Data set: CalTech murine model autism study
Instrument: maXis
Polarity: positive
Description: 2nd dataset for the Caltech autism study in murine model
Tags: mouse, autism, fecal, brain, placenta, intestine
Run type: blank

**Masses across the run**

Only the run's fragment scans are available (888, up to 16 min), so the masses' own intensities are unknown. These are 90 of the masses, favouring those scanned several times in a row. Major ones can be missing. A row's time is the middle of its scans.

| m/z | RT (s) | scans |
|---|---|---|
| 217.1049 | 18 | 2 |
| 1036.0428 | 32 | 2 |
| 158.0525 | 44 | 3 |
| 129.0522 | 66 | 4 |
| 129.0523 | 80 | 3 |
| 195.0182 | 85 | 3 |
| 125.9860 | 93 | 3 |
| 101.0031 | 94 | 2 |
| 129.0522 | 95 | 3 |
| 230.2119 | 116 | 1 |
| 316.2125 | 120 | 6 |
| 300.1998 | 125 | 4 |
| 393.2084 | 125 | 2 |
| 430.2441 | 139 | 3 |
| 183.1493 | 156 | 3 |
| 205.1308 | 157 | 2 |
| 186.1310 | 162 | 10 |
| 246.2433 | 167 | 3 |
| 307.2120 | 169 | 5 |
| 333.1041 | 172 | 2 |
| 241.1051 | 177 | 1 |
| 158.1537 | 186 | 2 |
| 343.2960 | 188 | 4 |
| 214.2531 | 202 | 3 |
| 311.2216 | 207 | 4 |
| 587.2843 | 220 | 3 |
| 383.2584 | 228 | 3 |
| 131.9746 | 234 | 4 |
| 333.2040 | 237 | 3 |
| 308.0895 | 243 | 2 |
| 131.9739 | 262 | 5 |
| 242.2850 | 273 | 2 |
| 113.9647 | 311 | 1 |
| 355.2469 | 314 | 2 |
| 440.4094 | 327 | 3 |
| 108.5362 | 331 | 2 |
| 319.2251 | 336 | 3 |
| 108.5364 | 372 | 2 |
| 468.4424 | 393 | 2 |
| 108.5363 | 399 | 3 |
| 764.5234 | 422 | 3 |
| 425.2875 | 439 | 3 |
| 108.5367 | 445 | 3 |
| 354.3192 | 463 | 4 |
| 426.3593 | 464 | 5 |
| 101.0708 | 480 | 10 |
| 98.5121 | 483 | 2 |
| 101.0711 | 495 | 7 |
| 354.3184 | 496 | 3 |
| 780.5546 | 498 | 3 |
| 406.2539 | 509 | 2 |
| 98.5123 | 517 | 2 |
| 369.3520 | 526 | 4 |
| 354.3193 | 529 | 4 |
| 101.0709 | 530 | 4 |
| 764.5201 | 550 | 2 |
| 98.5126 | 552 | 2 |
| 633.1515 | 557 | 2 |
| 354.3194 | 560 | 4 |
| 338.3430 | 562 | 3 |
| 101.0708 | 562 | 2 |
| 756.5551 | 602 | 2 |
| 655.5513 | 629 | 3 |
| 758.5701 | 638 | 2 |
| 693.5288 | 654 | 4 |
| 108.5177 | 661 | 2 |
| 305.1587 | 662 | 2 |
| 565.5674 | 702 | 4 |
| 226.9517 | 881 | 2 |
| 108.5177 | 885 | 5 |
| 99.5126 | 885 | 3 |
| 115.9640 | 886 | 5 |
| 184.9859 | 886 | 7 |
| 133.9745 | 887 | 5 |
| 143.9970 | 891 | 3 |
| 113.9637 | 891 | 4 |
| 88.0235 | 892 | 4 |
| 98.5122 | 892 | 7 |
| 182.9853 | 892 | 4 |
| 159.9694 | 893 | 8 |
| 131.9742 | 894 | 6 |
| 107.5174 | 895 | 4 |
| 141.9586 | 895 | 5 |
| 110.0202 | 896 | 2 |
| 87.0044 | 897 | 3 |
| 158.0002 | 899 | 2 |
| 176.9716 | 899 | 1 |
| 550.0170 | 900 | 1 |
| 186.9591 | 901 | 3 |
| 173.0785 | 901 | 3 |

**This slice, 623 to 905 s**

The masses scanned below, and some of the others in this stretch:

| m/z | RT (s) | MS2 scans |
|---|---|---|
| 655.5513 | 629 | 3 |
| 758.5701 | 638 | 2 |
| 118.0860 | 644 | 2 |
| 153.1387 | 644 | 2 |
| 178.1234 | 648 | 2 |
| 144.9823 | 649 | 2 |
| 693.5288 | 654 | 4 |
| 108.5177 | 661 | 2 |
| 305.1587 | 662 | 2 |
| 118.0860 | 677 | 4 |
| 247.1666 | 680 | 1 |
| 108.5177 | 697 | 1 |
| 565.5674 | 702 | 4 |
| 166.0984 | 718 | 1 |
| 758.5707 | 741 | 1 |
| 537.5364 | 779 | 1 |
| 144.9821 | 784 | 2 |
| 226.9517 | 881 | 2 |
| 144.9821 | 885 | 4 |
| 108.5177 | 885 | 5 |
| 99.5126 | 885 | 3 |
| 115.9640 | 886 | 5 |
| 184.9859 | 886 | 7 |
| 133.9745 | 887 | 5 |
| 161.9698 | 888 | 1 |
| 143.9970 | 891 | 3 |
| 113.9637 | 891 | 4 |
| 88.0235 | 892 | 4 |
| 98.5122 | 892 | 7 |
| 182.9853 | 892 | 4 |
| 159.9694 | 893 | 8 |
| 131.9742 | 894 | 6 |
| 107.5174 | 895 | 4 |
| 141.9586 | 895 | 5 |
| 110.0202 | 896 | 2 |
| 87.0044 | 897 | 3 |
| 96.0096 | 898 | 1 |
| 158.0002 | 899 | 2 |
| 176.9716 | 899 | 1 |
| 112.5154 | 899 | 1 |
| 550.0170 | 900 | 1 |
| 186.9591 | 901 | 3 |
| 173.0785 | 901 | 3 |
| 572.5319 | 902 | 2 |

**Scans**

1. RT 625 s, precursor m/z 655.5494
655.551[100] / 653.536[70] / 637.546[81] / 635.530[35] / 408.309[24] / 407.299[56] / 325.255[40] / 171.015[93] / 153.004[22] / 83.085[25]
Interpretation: Small ions: 83.085 C6H11+.

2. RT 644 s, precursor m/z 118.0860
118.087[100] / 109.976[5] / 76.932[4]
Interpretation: Ion formula probably C5H12NO2+. A better scan would help confirm this.

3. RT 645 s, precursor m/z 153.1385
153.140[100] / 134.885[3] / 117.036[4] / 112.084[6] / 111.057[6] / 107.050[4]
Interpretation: Ion formula probably C9H17N2+.

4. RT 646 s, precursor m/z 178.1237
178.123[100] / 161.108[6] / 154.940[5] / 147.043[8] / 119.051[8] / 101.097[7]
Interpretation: The ion is C11H16NO+. A better scan would help confirm this.

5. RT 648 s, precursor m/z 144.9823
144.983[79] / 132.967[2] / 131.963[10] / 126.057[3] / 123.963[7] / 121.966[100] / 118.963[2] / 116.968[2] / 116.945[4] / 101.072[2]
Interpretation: Likely inorganic or metal-containing ion.

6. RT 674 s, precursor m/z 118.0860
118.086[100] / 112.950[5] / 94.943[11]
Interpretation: Ion formula probably C5H12NO2+. A better scan would help confirm this.

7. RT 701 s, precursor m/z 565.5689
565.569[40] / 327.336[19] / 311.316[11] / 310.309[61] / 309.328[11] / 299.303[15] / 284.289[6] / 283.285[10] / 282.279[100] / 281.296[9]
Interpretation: Tentatively N-[2-(hexadecanoylamino)ethyl]octadecanamide, CCCCCCCCCCCCCCCCCC(=O)NCCNC(=O)CCCCCCCCCCCCCCC or a related isomer (C36H72N2O2, [M+H]+).
Ranked candidates for C36H72N2O2 [M+H]+:
- N-[2-(hexadecanoylamino)ethyl]octadecanamide, CCCCCCCCCCCCCCCCCC(=O)NCCNC(=O)CCCCCCCCCCCCCCC 0.41
- not listed 0.59
Annotated peaks:
- 565.569 precursor
- 327.336 C20H43N2O+
- 310.309 C20H40NO+
- 309.328 C20H41N2+
- 299.303 C18H39N2O+
- 282.279 C18H36NO+
- 281.296 C18H37N2+

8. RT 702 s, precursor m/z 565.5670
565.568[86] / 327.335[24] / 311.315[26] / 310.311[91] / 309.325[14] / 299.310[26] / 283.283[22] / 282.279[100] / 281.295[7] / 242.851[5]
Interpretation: Tentatively N-[2-(hexadecanoylamino)ethyl]octadecanamide, CCCCCCCCCCCCCCCCCC(=O)NCCNC(=O)CCCCCCCCCCCCCCC or a related isomer (C36H72N2O2, [M+H]+).
Ranked candidates for C36H72N2O2 [M+H]+:
- N-[2-(hexadecanoylamino)ethyl]octadecanamide, CCCCCCCCCCCCCCCCCC(=O)NCCNC(=O)CCCCCCCCCCCCCCC 0.42
- not listed 0.58
Annotated peaks:
- 565.568 precursor
- 327.335 C20H43N2O+
- 310.311 C20H40NO+
- 309.325 C20H41N2+
- 282.279 C18H36NO+
- 281.295 C18H37N2+

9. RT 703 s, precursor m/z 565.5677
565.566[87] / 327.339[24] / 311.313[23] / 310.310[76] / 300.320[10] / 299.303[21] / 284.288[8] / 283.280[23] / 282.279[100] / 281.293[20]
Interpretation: Tentatively N-[2-(hexadecanoylamino)ethyl]octadecanamide, CCCCCCCCCCCCCCCCCC(=O)NCCNC(=O)CCCCCCCCCCCCCCC or a related isomer (C36H72N2O2, [M+H]+).
Ranked candidates for C36H72N2O2 [M+H]+:
- N-[2-(hexadecanoylamino)ethyl]octadecanamide, CCCCCCCCCCCCCCCCCC(=O)NCCNC(=O)CCCCCCCCCCCCCCC 0.41
- not listed 0.59
Annotated peaks:
- 565.566 precursor
- 327.339 C20H43N2O+
- 310.310 C20H40NO+
- 299.303 C18H39N2O+
- 282.279 C18H36NO+
- 281.293 C18H37N2+

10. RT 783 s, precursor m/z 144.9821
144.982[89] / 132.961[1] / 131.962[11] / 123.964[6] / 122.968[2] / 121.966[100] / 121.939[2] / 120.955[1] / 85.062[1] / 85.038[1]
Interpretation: Likely inorganic or metal-containing ion.

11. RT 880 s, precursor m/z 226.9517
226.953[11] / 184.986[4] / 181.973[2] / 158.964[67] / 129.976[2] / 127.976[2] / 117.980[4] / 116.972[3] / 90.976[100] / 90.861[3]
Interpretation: Likely salt cluster ion.

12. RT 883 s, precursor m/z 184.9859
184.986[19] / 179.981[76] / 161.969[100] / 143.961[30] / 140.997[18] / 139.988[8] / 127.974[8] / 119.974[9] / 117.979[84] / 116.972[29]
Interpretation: Likely inorganic or metal-containing ion.

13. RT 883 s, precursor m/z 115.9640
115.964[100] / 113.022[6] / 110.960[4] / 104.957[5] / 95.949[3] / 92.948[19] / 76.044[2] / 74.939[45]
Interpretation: Probably not a sample metabolite as such: nickel adduct ion, NiC2H4NO+.

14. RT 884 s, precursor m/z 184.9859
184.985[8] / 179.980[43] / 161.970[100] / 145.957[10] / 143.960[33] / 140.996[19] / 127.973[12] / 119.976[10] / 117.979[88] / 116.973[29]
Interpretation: Likely inorganic or metal-containing ion.

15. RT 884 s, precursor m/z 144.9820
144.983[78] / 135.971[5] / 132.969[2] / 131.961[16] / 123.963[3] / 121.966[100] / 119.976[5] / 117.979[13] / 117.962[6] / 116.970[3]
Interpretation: Likely inorganic or metal-containing ion.

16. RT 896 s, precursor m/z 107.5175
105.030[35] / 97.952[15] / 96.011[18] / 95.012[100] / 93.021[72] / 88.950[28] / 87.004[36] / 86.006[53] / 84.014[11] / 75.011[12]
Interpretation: Unassigned.

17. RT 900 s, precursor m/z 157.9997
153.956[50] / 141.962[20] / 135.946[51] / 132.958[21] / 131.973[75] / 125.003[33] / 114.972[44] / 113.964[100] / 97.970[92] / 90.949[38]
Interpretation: Likely inorganic or metal-containing ion.

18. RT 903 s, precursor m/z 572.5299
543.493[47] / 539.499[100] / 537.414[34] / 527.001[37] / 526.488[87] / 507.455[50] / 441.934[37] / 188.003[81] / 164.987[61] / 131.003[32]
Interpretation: Losses from the precursor: C2H6O to 526.488.

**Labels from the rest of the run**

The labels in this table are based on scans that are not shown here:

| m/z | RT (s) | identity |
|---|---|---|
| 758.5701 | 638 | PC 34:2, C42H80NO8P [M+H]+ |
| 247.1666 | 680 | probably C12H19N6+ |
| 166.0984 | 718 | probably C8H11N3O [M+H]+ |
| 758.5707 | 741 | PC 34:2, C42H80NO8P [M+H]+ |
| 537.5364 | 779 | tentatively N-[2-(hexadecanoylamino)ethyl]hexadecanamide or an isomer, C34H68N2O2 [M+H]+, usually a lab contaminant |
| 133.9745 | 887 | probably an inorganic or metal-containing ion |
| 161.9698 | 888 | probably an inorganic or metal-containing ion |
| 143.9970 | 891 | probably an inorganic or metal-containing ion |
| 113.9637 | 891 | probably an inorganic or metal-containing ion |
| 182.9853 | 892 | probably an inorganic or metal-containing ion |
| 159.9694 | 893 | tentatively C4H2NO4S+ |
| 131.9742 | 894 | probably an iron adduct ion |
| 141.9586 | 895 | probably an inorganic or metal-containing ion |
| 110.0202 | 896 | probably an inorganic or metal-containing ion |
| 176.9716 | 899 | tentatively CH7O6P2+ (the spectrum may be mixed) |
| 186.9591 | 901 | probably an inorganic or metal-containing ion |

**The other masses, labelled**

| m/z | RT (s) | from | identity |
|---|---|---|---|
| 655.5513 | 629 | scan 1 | unassigned |
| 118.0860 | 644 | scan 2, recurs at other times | tentatively C5H12NO2+ (perhaps background, or a peak's tail) |
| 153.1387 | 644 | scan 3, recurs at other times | tentatively C9H17N2+ (perhaps background, or a peak's tail) |
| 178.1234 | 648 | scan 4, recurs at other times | probably C11H16NO+ (perhaps background, or a peak's tail) |
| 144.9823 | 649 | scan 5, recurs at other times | probably an inorganic or metal-containing ion (perhaps background, or a peak's tail) |
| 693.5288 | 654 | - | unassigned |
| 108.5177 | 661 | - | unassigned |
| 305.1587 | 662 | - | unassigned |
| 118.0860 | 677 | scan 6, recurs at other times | tentatively C5H12NO2+ (perhaps background, or a peak's tail) |
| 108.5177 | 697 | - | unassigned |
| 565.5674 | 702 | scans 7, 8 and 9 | tentatively N-[2-(hexadecanoylamino)ethyl]octadecanamide or an isomer, C36H72N2O2 [M+H]+, usually a lab contaminant |
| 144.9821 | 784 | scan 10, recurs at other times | probably an inorganic or metal-containing ion (perhaps background, or a peak's tail) |
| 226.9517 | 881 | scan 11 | probably a salt cluster ion |
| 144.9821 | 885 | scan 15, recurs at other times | probably an inorganic or metal-containing ion (perhaps background, or a peak's tail) |
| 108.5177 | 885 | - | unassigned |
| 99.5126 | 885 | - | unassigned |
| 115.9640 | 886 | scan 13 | probably a nickel adduct ion |
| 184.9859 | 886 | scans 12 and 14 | probably an inorganic or metal-containing ion |
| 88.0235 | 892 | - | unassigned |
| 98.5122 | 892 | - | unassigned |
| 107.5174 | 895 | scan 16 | unassigned |
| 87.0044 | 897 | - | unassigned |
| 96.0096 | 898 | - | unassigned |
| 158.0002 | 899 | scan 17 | probably an inorganic or metal-containing ion |
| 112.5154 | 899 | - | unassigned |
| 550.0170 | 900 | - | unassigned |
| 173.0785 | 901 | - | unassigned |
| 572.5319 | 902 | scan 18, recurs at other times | unassigned (perhaps background, or a peak's tail) |